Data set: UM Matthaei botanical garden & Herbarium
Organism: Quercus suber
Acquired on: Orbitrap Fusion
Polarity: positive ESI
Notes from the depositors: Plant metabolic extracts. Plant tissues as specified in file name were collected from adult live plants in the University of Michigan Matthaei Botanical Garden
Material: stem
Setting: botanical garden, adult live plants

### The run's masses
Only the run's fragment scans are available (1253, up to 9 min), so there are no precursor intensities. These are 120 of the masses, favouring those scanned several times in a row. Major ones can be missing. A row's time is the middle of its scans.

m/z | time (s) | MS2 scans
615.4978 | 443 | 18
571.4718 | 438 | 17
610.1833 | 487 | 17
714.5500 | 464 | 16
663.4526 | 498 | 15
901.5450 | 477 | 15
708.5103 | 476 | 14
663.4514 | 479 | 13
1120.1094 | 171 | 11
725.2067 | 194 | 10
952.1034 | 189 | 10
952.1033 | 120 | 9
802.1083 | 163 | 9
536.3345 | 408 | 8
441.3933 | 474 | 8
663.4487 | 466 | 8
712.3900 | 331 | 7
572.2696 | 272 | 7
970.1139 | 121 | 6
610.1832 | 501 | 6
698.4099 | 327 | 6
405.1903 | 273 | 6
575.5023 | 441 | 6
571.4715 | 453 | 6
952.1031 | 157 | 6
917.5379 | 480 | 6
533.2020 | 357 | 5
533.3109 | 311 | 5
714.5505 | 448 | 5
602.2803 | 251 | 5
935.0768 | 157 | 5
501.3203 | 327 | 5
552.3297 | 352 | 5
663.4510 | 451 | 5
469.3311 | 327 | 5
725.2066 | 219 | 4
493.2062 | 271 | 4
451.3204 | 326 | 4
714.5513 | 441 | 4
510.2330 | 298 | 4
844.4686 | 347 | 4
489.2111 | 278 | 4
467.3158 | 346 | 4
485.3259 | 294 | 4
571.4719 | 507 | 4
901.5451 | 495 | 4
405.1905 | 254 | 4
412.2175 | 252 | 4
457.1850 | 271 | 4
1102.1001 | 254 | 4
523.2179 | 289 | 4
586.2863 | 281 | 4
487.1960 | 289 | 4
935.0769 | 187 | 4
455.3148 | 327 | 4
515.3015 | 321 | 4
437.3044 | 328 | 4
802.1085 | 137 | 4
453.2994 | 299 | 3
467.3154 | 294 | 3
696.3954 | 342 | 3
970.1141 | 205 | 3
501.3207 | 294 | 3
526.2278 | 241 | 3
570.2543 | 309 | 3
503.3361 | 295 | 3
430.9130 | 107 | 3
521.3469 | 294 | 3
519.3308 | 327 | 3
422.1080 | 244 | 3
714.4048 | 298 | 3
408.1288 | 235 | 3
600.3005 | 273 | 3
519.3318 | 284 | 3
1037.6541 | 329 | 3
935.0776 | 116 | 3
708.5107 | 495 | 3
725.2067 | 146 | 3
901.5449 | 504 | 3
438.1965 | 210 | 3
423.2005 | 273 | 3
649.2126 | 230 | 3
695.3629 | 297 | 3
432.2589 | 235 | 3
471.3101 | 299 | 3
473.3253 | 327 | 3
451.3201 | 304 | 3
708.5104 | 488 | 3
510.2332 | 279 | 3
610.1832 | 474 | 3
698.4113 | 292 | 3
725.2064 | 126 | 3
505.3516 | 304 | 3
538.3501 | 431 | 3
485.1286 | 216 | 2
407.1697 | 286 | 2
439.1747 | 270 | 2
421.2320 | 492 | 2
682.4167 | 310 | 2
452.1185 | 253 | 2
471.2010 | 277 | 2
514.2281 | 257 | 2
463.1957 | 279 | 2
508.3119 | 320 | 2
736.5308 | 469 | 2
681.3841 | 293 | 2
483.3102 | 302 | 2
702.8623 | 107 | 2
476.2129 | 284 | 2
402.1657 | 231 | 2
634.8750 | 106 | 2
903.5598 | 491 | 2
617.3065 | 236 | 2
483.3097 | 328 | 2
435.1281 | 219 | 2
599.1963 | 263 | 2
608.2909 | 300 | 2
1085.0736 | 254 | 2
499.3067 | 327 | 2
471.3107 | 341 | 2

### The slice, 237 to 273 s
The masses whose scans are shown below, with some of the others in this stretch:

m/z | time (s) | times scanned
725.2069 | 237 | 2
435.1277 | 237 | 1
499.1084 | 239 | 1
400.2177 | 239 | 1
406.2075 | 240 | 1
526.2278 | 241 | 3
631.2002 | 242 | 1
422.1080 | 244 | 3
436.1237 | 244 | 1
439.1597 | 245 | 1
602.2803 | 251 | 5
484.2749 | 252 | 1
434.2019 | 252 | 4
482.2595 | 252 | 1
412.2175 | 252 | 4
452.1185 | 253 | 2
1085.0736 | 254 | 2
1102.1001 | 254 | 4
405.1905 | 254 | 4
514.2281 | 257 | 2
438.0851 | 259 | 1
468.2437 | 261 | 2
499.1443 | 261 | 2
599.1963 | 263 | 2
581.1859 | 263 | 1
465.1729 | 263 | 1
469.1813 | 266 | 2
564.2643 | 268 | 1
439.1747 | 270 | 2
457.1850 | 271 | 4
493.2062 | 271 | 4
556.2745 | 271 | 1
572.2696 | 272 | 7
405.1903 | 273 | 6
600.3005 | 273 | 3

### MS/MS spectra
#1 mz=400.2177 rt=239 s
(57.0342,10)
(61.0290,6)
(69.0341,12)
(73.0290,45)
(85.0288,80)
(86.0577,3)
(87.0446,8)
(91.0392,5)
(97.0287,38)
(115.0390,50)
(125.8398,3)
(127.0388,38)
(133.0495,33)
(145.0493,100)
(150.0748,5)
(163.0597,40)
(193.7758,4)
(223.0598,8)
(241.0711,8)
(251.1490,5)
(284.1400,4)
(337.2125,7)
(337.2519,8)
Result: Ion C16H34NO10+, likely [M+NH4]+ of C16H30O10; structure open. Likely class: Fatty Acyls.
Structure candidates for C16H30O10 [M+NH4]+, most likely first:
- CC(C)CCOC1OC(COC2OCC(O)C(O)C2O)C(O)C(O)C1O, p=0.10
- CCCCCOC1OC(COC2OCC(O)C(O)C2O)C(O)C(O)C1O (in silico), p=0.08
- none of these, p=0.82
Peak assignments:
- 57.0342 C3H5O+
- 61.0290 C2H5O2+
- 69.0341 C4H5O+
- 73.0290 C3H5O2+
- 85.0288 C4H5O2+
- 87.0446 C4H7O2+
- 91.0392 C3H7O3+
- 97.0287 C5H5O2+
- 115.0390 C5H7O3+
- 127.0388 C6H7O3+
- 133.0495 C5H9O4+
- 145.0493 C6H9O4+
- 163.0597 C6H11O5+
- 251.1490 C11H23O6+ (C5H11NO4 lost)

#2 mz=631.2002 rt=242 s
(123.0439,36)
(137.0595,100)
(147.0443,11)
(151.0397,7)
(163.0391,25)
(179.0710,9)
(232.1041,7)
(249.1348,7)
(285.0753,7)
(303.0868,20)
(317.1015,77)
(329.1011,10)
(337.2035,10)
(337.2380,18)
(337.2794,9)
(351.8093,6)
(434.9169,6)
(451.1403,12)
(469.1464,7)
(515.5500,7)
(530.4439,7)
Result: Ion C31H35O14+, likely [M+H]+ of C31H34O14; structure open.
Peak assignments:
- 123.0439 C7H7O2+
- 137.0595 C8H9O2+
- 147.0443 C9H7O2+
- 151.0397 C8H7O3+
- 163.0391 C9H7O3+
- 179.0710 C10H11O3+
- 285.0753 C16H13O5+
- 303.0868 C16H15O6+
- 317.1015 C17H17O6+
- 329.1011 C18H17O6+

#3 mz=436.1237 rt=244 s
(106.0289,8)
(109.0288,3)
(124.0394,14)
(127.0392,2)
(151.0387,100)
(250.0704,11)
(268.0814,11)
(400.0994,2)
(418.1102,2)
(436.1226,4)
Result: Ion formula C20H22NO10+; adduct and structure open.
Peak assignments:
- 106.0289 C6H4NO+
- 124.0394 C6H6NO2+
- 151.0387 C8H7O3+
- 250.0704 C12H12NO5+ (C8H10O5 lost)
- 268.0814 C12H14NO6+ (C8H8O4 lost)
- 436.1226 precursor

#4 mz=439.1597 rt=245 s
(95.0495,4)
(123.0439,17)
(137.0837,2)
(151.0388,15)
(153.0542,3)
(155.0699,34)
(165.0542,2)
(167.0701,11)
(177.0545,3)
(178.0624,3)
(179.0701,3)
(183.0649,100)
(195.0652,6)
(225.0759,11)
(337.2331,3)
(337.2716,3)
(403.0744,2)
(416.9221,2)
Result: Ion C21H27O10+, likely [M+H]+ of C21H26O10; structure open.
Structure candidates for C21H26O10 [M+H]+, most likely first:
- COc1cc(C(O)C(CO)Oc2c(OC)cc(C(=O)CO)cc2OC)cc(OC)c1O (in silico), p=0.19
- none of these, p=0.81
Peak assignments:
- 123.0439 C7H7O2+
- 151.0388 C8H7O3+
- 155.0699 C8H11O3+
- 167.0701 C9H11O3+
- 183.0649 C9H11O4+
- 195.0652 C10H11O4+
- 225.0759 C11H13O5+

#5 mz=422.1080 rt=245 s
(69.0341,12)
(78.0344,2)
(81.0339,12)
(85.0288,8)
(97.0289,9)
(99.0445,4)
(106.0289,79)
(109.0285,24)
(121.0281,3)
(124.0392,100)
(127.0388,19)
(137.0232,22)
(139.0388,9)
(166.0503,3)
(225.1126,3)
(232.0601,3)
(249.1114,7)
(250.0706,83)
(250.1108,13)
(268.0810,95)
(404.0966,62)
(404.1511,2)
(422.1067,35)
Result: Ion formula C19H20NO10+; adduct and structure open.
Peak assignments:
- 69.0341 C4H5O+
- 81.0339 C5H5O+
- 85.0288 C4H5O2+
- 97.0289 C5H5O2+
- 106.0289 C6H4NO+
- 109.0285 C6H5O2+
- 124.0392 C6H6NO2+
- 127.0388 C6H7O3+
- 137.0232 C7H5O3+
- 139.0388 C7H7O3+
- 249.1114 C14H17O4+ (C5H3NO6 lost)
- 250.0706 C12H12NO5+ (C7H8O5 lost)
- 268.0810 C12H14NO6+ (C7H6O4 lost)
- 404.0966 C19H18NO9+ (H2O lost)
- 422.1067 precursor

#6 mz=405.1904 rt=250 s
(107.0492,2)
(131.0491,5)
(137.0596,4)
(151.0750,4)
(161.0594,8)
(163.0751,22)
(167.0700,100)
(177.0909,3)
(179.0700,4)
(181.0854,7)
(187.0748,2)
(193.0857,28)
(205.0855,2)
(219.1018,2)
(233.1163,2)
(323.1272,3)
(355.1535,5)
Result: Ion formula C22H29O7+; adduct and structure open.
Peak assignments:
- 131.0491 C9H7O+
- 137.0596 C8H9O2+
- 151.0750 C9H11O2+
- 161.0594 C10H9O2+
- 163.0751 C10H11O2+
- 167.0700 C9H11O3+
- 181.0854 C10H13O3+
- 193.0857 C11H13O3+
- 355.1535 C21H23O5+

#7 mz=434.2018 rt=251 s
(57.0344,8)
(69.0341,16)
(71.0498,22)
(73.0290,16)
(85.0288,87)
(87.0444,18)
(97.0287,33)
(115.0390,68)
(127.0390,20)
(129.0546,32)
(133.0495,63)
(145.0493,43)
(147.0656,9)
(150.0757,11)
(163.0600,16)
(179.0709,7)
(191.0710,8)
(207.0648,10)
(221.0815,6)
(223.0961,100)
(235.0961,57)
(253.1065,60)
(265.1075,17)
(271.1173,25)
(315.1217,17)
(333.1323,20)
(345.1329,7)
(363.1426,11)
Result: Ion C19H32NO10+, likely [M+NH4]+ of C19H28O10; structure open.
Peak assignments:
- 57.0344 C3H5O+
- 69.0341 C4H5O+
- 71.0498 C4H7O+
- 73.0290 C3H5O2+
- 85.0288 C4H5O2+
- 87.0444 C4H7O2+
- 97.0287 C5H5O2+
- 115.0390 C5H7O3+
- 127.0390 C6H7O3+
- 129.0546 C6H9O3+
- 133.0495 C5H9O4+
- 145.0493 C6H9O4+
- 147.0656 C6H11O4+
- 150.0757 C5H12NO4+
- 163.0600 C6H11O5+
- 179.0709 C10H11O3+
- 191.0710 C11H11O3+
- 207.0648 C11H11O4+
- 221.0815 C12H13O4+
- 223.0961 C12H15O4+
- 235.0961 C13H15O4+
- 253.1065 C13H17O5+ (C6H15NO5 lost)
- 271.1173 C13H19O6+ (C6H13NO4 lost)
- 315.1217 C18H19O5+
- 333.1323 C18H21O6+
- 345.1329 C19H21O6+
- 363.1426 C19H23O7+

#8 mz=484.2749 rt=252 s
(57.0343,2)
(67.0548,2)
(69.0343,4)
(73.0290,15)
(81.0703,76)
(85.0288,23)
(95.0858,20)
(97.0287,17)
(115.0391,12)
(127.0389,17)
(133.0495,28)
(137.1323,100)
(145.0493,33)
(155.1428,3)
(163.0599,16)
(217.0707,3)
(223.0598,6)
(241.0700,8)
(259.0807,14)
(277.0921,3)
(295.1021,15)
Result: Ion C21H42NO11+, likely [M+NH4]+ of C21H38O11; structure open.
Peak assignments:
- 73.0290 C3H5O2+
- 81.0703 C6H9+
- 85.0288 C4H5O2+
- 95.0858 C7H11+
- 97.0287 C5H5O2+
- 115.0391 C5H7O3+
- 127.0389 C6H7O3+
- 133.0495 C5H9O4+
- 137.1323 C10H17+
- 145.0493 C6H9O4+
- 163.0599 C6H11O5+
- 223.0598 C11H11O5+
- 241.0700 C11H13O6+
- 259.0807 C11H15O7+
- 295.1021 C11H19O9+ (C10H23NO2 lost)

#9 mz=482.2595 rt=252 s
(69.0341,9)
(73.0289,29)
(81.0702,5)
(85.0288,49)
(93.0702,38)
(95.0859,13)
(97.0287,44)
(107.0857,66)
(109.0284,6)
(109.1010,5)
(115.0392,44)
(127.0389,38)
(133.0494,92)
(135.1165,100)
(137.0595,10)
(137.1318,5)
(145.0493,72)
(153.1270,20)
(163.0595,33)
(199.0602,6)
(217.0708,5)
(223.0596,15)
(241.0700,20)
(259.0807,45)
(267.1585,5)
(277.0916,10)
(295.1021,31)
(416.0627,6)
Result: Ion C21H40NO11+, likely [M+NH4]+ of C21H36O11; structure open.
Peak assignments:
- 69.0341 C4H5O+
- 73.0289 C3H5O2+
- 81.0702 C6H9+
- 85.0288 C4H5O2+
- 93.0702 C7H9+
- 95.0859 C7H11+
- 97.0287 C5H5O2+
- 107.0857 C8H11+
- 109.0284 C6H5O2+
- 109.1010 C8H13+
- 115.0392 C5H7O3+
- 127.0389 C6H7O3+
- 133.0494 C5H9O4+
- 135.1165 C10H15+
- 137.0595 C8H9O2+
- 137.1318 C10H17+
- 145.0493 C6H9O4+
- 153.1270 C10H17O+
- 163.0595 C6H11O5+
- 199.0602 C9H11O5+
- 217.0708 C9H13O6+
- 223.0596 C11H11O5+
- 241.0700 C11H13O6+
- 259.0807 C11H15O7+
- 277.0916 C11H17O8+
- 295.1021 C11H19O9+ (C10H21NO2 lost)

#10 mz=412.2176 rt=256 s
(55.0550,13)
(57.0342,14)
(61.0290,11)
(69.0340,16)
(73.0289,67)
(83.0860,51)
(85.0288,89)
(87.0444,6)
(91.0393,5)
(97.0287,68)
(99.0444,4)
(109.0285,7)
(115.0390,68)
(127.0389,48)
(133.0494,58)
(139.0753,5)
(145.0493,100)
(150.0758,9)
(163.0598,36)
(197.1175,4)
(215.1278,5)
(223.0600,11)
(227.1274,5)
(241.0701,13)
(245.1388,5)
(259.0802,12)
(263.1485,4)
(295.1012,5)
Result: Neutral formula C17H30O10 ([M+NH4]+); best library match 3-Hexenylvicianoside, SMILES CCC=CCCOC1OC(COC2OCC(O)C(O)C2O)C(O)C(O)C1O. Regioisomers cannot be ruled out by MS2.
Peak assignments:
- 57.0342 C3H5O+
- 61.0290 C2H5O2+
- 69.0340 C4H5O+
- 73.0289 C3H5O2+
- 83.0860 C6H11+
- 85.0288 C4H5O2+
- 91.0393 C3H7O3+
- 97.0287 C5H5O2+
- 99.0444 C5H7O2+
- 109.0285 C6H5O2+
- 115.0390 C5H7O3+
- 127.0389 C6H7O3+
- 133.0494 C5H9O4+
- 139.0753 C8H11O2+
- 145.0493 C6H9O4+
- 150.0758 C5H12NO4+
- 163.0598 C6H11O5+
- 197.1175 C11H17O3+
- 215.1278 C11H19O4+ (C6H15NO6 lost)
- 223.0600 C11H11O5+
- 245.1388 C12H21O5+ (C5H13NO5 lost)
- 263.1485 C12H23O6+ (C5H11NO4 lost)
- 295.1012 C11H19O9+ (C6H15NO lost)

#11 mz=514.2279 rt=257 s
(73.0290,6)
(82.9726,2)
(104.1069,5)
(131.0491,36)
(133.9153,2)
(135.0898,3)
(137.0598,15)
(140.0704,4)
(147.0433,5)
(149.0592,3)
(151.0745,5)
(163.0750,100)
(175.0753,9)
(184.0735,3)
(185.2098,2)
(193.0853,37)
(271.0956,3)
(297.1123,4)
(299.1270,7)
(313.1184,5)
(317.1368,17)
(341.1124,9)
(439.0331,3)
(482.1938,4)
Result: Ion C24H36NO11+, likely [M+NH4]+ of C24H32O11; structure open.
Peak assignments:
- 73.0290 C3H5O2+
- 131.0491 C9H7O+
- 137.0598 C8H9O2+
- 147.0433 C9H7O2+
- 151.0745 C9H11O2+
- 163.0750 C10H11O2+
- 175.0753 C11H11O2+
- 193.0853 C11H13O3+
- 317.1368 C18H21O5+ (C6H15NO6 lost)

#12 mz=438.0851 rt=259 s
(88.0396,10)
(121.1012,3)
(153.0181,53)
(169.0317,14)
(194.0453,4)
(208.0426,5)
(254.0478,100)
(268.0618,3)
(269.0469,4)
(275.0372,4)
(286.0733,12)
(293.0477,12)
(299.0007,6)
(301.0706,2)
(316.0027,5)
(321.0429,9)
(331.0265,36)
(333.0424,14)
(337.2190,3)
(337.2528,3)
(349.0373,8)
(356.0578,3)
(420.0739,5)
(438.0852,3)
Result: Ion formula C19H20NO9S+; adduct and structure open.
Peak assignments:
- 88.0396 C3H6NO2+
- 153.0181 C7H5O4+
- 169.0317 C8H9O2S+
- 194.0453 C9H8NO4+
- 208.0426 C10H10NO2S+
- 254.0478 C11H12NO4S+ (C8H8O5 lost)
- 269.0469 C12H13O5S+ (C7H7NO4 lost)
- 286.0733 C12H16NO5S+ (C7H4O4 lost)
- 293.0477 C14H13O5S+ (C5H7NO4 lost)
- 321.0429 C15H13O6S+ (C4H7NO3 lost)
- 331.0265 C16H11O6S+ (C3H9NO3 lost)
- 333.0424 C16H13O6S+ (C3H7NO3 lost)
- 349.0373 C16H13O7S+ (C3H7NO2 lost)
- 420.0739 C19H18NO8S+ (H2O lost)
- 438.0852 precursor

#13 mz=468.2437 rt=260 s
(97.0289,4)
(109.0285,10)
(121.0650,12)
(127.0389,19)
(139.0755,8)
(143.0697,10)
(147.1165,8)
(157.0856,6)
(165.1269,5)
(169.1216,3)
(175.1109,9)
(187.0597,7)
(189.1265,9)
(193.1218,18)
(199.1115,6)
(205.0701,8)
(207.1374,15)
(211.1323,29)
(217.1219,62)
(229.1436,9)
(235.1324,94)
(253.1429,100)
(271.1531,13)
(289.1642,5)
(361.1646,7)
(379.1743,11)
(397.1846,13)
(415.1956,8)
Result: Ion C20H38NO11+, likely [M+NH4]+ of C20H34O11; structure open.
Peak assignments:
- 97.0289 C5H5O2+
- 109.0285 C6H5O2+
- 121.0650 C8H9O+
- 127.0389 C6H7O3+
- 139.0755 C8H11O2+
- 143.0697 C7H11O3+
- 147.1165 C11H15+
- 157.0856 C8H13O3+
- 165.1269 C11H17O+
- 175.1109 C12H15O+
- 187.0597 C8H11O5+
- 189.1265 C13H17O+
- 193.1218 C12H17O2+
- 199.1115 C14H15O+
- 205.0701 C8H13O6+
- 207.1374 C13H19O2+
- 211.1323 C12H19O3+
- 217.1219 C14H17O2+
- 229.1436 C12H21O4+
- 235.1324 C14H19O3+
- 253.1429 C14H21O4+
- 271.1531 C14H23O5+ (C6H15NO6 lost)
- 289.1642 C14H25O6+ (C6H13NO5 lost)
- 379.1743 C20H27O7+
- 397.1846 C20H29O8+
- 415.1956 C20H31O9+ (2 H2O + NH3 lost)

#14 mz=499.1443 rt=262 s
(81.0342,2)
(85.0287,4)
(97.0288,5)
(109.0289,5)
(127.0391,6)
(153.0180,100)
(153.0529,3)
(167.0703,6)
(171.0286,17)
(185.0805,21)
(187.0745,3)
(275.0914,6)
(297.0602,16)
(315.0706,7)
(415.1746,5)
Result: Ion C22H27O13+, likely [M+H]+ of C22H26O13; structure open.
Structure candidates for C22H26O13 [M+H]+, most likely first:
- COc1cc(OC2OC(COC(=O)c3cc(O)c(O)c(O)c3)C(O)C(O)C2O)cc(OC)c1OC, p=0.44
- COc1cc(OC)c(OC2OC(COC(=O)c3cc(O)c(O)c(O)c3)C(O)C(O)C2O)c(OC)c1, p=0.03
- none of these, p=0.53
Peak assignments:
- 85.0287 C4H5O2+
- 97.0288 C5H5O2+
- 109.0289 C6H5O2+
- 127.0391 C6H7O3+
- 153.0180 C7H5O4+
- 167.0703 C9H11O3+
- 171.0286 C7H7O5+
- 185.0805 C9H13O4+
- 275.0914 C15H15O5+
- 297.0602 C13H13O8+
- 315.0706 C13H15O9+ (C9H12O4 lost)

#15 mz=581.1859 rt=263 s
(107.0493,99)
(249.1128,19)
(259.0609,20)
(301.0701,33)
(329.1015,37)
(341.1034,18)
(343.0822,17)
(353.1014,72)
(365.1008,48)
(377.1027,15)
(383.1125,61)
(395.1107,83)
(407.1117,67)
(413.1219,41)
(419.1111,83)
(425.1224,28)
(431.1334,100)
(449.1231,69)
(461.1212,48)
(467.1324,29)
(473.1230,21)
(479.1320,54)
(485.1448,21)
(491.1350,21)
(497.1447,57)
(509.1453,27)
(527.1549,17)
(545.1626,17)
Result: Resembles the [M+H-H2O]+ spectrum of 1-[2,4,6-Trihydroxy-3,5-bis(beta-D-glucopyranosyl)phenyl]-3-phenyl-1-propanone (O=C(CCc1ccccc1)c1c(O)c(C2OC(CO)C(O)C(O)C2O)c(O)c(C2OC(CO)C(O)C(O)C2O)c1O, m/z 565.1916); the precursor differs by +O. 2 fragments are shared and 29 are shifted. Ion formula C27H33O14+. The scaffold is a hypothesis.
Peak assignments:
- 107.0493 C7H7O+
- 329.1015 C18H17O6+
- 353.1014 C20H17O6+
- 383.1125 C21H19O7+ (C6H14O7 lost)
- 413.1219 C22H21O8+ (C5H12O6 lost)
- 419.1111 C24H19O7+
- 431.1334 C22H23O9+ (C5H10O5 lost)
- 449.1231 C25H21O8+
- 467.1324 C25H23O9+
- 479.1320 C26H23O9+
- 485.1448 C25H25O10+
- 491.1350 C27H23O9+
- 497.1447 C26H25O10+
- 509.1453 C27H25O10+
- 527.1549 C27H27O11+ (3 H2O lost)

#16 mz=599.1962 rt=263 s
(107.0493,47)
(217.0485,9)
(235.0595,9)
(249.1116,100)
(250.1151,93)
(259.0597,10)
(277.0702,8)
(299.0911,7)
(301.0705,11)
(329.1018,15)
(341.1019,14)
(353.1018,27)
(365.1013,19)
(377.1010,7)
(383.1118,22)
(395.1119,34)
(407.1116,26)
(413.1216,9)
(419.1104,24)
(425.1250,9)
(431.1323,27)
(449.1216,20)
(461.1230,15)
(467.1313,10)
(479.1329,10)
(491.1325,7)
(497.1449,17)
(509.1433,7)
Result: Likely Phloretin + C-Hex, C-Hex, O=C(CCc1ccc(O)cc1)c1c(O)c(C2OC(CO)C(O)C(O)C2O)c(O)c(C2OC(CO)C(O)C(O)C2O)c1O or a close isomer (C27H34O15, [M+H]+).
Structure candidates for C27H34O15 [M+H]+, most likely first:
- Phloretin + C-Hex, C-Hex, O=C(CCc1ccc(O)cc1)c1c(O)c(C2OC(CO)C(O)C(O)C2O)c(O)c(C2OC(CO)C(O)C(O)C2O)c1O, p=0.41
- none of these, p=0.59
Peak assignments:
- 107.0493 C7H7O+
- 217.0485 C12H9O4+
- 235.0595 C12H11O5+
- 249.1116 C14H17O4+
- 259.0597 C14H11O5+
- 277.0702 C14H13O6+
- 299.0911 C17H15O5+
- 301.0705 C16H13O6+
- 329.1018 C18H17O6+
- 341.1019 C19H17O6+
- 419.1104 C24H19O7+
- 431.1323 C22H23O9+ (C5H12O6 lost)
- 449.1216 C25H21O8+
- 479.1329 C26H23O9+
- 497.1449 C26H25O10+
- 509.1433 C27H25O10+

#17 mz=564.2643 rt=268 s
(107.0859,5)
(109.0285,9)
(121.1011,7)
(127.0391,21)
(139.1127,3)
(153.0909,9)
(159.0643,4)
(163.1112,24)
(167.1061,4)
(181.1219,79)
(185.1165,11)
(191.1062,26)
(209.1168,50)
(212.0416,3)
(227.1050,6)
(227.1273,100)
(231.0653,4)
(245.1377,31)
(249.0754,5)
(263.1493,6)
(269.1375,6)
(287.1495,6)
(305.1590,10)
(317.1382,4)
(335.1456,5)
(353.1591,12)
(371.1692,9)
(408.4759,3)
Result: Ion C25H42NO13+, likely [M+NH4]+ of C25H38O13; structure open.
Peak assignments:
- 107.0859 C8H11+
- 109.0285 C6H5O2+
- 121.1011 C9H13+
- 127.0391 C6H7O3+
- 153.0909 C9H13O2+
- 163.1112 C11H15O+
- 167.1061 C10H15O2+
- 181.1219 C11H17O2+
- 185.1165 C10H17O3+
- 191.1062 C12H15O2+
- 209.1168 C12H17O3+
- 227.1273 C12H19O4+
- 245.1377 C12H21O5+
- 249.0754 C13H13O5+
- 263.1493 C12H23O6+
- 269.1375 C14H21O5+
- 287.1495 C14H23O6+
- 305.1590 C14H25O7+
- 353.1591 C18H25O7+
- 371.1692 C18H27O8+ (C7H15NO5 lost)

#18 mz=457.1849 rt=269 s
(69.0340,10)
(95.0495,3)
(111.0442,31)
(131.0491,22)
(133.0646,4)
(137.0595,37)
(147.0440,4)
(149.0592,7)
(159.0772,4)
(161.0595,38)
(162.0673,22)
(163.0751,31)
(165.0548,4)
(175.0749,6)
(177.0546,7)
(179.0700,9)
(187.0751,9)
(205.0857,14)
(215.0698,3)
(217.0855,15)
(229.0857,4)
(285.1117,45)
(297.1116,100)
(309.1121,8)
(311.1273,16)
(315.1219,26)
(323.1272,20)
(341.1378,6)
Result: Ion formula C25H29O8+; adduct and structure open.
Peak assignments:
- 69.0340 C4H5O+
- 111.0442 C6H7O2+
- 131.0491 C9H7O+
- 137.0595 C8H9O2+
- 147.0440 C9H7O2+
- 149.0592 C9H9O2+
- 161.0595 C10H9O2+
- 162.0673 C10H10O2+•
- 163.0751 C10H11O2+
- 165.0548 C9H9O3+
- 175.0749 C11H11O2+
- 177.0546 C10H9O3+
- 179.0700 C10H11O3+
- 187.0751 C12H11O2+
- 205.0857 C12H13O3+
- 217.0855 C13H13O3+
- 285.1117 C17H17O4+ (C8H12O4 lost)
- 297.1116 C18H17O4+ (C7H12O4 lost)
- 309.1121 C19H17O4+ (C6H12O4 lost)
- 311.1273 C19H19O4+ (C6H10O4 lost)
- 315.1219 C18H19O5+ (C7H10O3 lost)
- 323.1272 C20H19O4+ (C5H10O4 lost)
- 341.1378 C20H21O5+ (C5H8O3 lost)

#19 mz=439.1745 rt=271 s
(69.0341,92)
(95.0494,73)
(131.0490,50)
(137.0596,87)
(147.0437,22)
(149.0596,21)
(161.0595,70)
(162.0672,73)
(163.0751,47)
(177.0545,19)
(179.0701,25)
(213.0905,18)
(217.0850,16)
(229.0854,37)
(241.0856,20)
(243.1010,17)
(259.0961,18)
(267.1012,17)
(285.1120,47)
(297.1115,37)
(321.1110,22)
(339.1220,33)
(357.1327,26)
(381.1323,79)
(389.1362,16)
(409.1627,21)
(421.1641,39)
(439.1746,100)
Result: Ion formula C25H27O7+; adduct and structure open.
Peak assignments:
- 69.0341 C4H5O+
- 95.0494 C6H7O+
- 131.0490 C9H7O+
- 137.0596 C8H9O2+
- 147.0437 C9H7O2+
- 149.0596 C9H9O2+
- 161.0595 C10H9O2+
- 162.0672 C10H10O2+•
- 163.0751 C10H11O2+
- 177.0545 C10H9O3+
- 179.0701 C10H11O3+
- 213.0905 C14H13O2+
- 217.0850 C13H13O3+
- 229.0854 C14H13O3+
- 241.0856 C15H13O3+ (C10H14O4 lost)
- 243.1010 C15H15O3+ (C10H12O4 lost)
- 259.0961 C15H15O4+ (C10H12O3 lost)
- 267.1012 C17H15O3+ (C8H12O4 lost)
- 285.1120 C17H17O4+ (C8H10O3 lost)
- 297.1115 C18H17O4+ (C7H10O3 lost)
- 321.1110 C20H17O4+ (C5H10O3 lost)
- 339.1220 C20H19O5+ (C5H8O2 lost)
- 357.1327 C20H21O6+ (C5H6O lost)
- 381.1323 C22H21O6+ (C3H6O lost)
- 409.1627 C24H25O6+ (CH2O lost)
- 421.1641 C25H25O6+ (H2O lost)
- 439.1746 precursor

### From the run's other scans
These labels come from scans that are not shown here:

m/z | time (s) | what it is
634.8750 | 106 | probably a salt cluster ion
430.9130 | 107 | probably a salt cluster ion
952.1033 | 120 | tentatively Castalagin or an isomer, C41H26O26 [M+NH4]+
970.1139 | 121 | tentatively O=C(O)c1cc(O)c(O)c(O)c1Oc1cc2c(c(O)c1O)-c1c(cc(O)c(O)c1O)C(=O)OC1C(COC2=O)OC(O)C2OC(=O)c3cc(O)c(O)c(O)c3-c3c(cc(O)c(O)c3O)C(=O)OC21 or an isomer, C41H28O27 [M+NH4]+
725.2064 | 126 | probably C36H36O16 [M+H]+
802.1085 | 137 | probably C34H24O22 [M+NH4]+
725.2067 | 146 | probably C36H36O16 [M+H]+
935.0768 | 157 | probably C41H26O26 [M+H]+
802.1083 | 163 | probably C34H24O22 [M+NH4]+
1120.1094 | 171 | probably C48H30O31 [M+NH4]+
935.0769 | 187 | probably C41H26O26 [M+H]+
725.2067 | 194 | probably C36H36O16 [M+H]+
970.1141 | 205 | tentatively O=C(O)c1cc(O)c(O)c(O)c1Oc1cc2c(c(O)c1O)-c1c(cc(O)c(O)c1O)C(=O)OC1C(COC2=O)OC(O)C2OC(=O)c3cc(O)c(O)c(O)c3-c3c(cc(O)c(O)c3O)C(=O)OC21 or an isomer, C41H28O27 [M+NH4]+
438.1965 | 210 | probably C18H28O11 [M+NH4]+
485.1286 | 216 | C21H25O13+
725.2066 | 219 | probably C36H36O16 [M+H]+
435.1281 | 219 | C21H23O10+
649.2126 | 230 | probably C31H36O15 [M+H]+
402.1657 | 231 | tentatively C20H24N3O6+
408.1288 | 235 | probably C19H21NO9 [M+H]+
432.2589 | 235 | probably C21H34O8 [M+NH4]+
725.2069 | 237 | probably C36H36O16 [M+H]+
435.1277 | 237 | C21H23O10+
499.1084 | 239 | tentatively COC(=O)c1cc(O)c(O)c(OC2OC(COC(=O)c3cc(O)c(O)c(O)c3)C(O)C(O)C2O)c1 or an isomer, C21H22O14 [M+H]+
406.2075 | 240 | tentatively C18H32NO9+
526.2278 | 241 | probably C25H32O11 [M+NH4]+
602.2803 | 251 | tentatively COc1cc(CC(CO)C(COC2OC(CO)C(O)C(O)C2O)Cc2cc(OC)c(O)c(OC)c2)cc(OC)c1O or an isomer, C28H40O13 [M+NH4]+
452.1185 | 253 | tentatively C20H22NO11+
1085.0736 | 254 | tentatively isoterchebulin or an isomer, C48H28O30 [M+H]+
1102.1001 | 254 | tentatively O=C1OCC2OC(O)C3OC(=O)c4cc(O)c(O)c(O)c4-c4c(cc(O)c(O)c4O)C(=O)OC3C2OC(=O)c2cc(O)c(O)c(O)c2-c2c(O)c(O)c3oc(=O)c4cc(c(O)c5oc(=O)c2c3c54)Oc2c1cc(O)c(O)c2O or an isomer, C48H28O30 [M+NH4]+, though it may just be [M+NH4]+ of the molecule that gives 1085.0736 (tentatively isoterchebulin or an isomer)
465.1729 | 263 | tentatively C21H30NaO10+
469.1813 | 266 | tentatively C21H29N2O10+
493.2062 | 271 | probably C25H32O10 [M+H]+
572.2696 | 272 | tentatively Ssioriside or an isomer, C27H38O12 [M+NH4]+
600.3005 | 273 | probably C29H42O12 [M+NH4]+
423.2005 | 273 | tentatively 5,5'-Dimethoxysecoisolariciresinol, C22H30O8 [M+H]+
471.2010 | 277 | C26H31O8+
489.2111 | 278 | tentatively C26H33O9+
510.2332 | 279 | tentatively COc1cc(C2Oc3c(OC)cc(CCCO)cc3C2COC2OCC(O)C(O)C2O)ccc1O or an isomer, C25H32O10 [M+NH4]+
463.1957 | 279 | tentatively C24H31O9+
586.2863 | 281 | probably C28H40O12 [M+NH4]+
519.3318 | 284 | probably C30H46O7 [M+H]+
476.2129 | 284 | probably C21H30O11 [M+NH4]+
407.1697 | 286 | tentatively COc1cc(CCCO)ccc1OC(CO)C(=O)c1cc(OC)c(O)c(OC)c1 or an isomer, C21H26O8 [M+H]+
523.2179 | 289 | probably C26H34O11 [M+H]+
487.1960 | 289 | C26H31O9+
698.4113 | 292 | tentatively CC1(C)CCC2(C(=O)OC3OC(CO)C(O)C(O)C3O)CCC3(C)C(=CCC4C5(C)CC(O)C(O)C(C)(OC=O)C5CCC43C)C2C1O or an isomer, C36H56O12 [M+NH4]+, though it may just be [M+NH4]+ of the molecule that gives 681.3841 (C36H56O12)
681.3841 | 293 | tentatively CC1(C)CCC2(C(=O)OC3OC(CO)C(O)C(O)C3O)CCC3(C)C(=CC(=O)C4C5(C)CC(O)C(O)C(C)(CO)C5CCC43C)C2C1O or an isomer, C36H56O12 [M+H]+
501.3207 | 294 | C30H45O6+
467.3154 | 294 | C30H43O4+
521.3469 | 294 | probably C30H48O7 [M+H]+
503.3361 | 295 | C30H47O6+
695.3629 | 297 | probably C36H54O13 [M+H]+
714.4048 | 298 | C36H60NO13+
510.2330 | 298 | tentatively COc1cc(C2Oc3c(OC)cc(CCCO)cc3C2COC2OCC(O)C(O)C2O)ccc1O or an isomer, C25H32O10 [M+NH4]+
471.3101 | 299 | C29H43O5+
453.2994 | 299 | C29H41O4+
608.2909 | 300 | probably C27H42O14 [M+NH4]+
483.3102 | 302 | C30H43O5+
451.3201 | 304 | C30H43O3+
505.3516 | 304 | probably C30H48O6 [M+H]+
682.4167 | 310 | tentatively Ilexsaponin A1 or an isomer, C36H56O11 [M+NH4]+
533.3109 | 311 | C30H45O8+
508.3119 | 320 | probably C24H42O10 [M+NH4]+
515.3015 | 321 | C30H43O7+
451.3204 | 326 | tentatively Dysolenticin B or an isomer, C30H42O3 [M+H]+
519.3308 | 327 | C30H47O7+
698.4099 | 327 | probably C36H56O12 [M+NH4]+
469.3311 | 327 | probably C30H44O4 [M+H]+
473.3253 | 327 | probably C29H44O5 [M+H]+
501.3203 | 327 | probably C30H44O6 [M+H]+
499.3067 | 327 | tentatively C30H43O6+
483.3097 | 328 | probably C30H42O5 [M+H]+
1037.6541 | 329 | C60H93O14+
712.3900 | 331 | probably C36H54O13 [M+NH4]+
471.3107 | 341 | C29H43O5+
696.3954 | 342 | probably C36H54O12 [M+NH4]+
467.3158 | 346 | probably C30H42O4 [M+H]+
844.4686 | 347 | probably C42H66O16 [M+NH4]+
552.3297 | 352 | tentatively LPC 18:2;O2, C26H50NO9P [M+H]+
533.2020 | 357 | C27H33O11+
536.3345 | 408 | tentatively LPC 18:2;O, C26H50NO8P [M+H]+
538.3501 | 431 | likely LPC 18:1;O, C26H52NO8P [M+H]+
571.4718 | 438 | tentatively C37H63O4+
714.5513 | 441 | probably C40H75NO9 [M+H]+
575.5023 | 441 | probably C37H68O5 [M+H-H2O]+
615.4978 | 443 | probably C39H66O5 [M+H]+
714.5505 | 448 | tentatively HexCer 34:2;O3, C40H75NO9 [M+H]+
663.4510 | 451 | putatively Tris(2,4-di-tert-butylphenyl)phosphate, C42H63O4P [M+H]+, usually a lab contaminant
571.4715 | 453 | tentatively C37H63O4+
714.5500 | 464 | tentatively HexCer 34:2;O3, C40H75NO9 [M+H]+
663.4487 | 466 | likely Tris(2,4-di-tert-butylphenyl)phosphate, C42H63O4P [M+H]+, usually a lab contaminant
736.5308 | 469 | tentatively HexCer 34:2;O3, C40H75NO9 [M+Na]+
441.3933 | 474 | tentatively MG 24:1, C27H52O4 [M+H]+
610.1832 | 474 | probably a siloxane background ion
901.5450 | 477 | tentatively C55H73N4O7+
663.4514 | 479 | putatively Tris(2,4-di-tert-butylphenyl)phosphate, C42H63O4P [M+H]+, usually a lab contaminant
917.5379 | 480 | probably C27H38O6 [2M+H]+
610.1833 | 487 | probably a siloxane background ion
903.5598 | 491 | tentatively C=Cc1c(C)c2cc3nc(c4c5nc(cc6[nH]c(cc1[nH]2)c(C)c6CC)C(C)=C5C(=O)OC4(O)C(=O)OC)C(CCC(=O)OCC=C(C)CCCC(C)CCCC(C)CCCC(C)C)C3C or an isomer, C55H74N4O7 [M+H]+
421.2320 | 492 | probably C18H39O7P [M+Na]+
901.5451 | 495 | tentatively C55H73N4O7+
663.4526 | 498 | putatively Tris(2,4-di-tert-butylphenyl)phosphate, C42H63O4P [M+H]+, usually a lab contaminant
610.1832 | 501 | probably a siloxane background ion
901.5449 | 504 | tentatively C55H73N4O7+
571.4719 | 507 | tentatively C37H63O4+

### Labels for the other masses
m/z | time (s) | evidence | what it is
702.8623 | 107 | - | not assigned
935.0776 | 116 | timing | probably [M+H]+ of the molecule that gives 952.1033 (tentatively Castalagin or an isomer)
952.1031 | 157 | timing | probably [M+NH4]+ of the molecule that gives 935.0768 (C41H26O26)
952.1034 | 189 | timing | probably [M+NH4]+ of the molecule that gives 935.0769 (C41H26O26)
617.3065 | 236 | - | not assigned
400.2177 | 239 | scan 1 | probably C16H30O10 [M+NH4]+
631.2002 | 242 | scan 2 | probably C31H34O14 [M+H]+
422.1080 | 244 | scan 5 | C19H20NO10+
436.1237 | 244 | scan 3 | C20H22NO10+
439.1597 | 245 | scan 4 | probably C21H26O10 [M+H]+
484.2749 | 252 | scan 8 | probably C21H38O11 [M+NH4]+
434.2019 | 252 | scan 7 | probably C19H28O10 [M+NH4]+
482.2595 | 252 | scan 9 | probably C21H36O11 [M+NH4]+
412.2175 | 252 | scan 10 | putatively 3-Hexenylvicianoside or an isomer, C17H30O10 [M+NH4]+
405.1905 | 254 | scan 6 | C22H29O7+
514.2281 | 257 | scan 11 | probably C24H32O11 [M+NH4]+
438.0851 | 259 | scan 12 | C19H20NO9S+
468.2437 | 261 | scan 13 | probably C20H34O11 [M+NH4]+
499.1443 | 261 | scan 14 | probably C22H26O13 [M+H]+
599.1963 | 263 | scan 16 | likely Phloretin + C-Hex, C-Hex or an isomer, C27H34O15 [M+H]+
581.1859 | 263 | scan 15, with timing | probably [M+H-H2O]+ of the molecule that gives 599.1963 (likely Phloretin + C-Hex, C-Hex or an isomer)
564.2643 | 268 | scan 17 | probably C25H38O13 [M+NH4]+
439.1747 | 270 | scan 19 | C25H27O7+
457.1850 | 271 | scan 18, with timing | probably [M+H-2H2O]+ of the molecule that gives 493.2062 (C25H32O10)
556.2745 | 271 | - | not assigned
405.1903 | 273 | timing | probably [M+H-H2O]+ of the molecule that gives 423.2005 (tentatively 5,5'-Dimethoxysecoisolariciresinol)
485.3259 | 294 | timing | probably [M+H-2H2O]+ of the molecule that gives 521.3469 (C30H48O7)
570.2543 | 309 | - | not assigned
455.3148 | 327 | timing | probably [M+H-H2O]+ of the molecule that gives 473.3253 (C29H44O5)
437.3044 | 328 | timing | probably [M+H-2H2O]+ of the molecule that gives 473.3253 (C29H44O5)
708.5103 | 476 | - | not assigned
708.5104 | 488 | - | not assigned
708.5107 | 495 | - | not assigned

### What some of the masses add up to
- At 120 s, 2 masses probably come from one molecule, tentatively Castalagin or an isomer (C41H26O26): 952.1033 [M+NH4]+ and 935.0776 [M+H]+.
- At 157 s, 2 masses probably come from one molecule, C41H26O26: 935.0768 [M+H]+ and 952.1031 [M+NH4]+.
- At 187 s, 2 masses probably come from one molecule, C41H26O26: 935.0769 [M+H]+ and 952.1034 [M+NH4]+.
- At 263 s, 2 masses probably come from one molecule, likely Phloretin + C-Hex, C-Hex or an isomer (C27H34O15): 599.1963 [M+H]+ and 581.1859 [M+H-H2O]+.
- At 271 s, 2 masses probably come from one molecule, C25H32O10: 493.2062 [M+H]+ and 457.1850 [M+H-2H2O]+.
- At 273 s, 2 masses probably come from one molecule, tentatively 5,5'-Dimethoxysecoisolariciresinol (C22H30O8): 423.2005 [M+H]+ and 405.1903 [M+H-H2O]+.
- At 294 s, 2 masses probably come from one molecule, C30H48O7: 521.3469 [M+H]+ and 485.3259 [M+H-2H2O]+.
- At 327 s, 3 masses probably come from one molecule, C29H44O5: 473.3253 [M+H]+, 455.3148 [M+H-H2O]+ and 437.3044 [M+H-2H2O]+.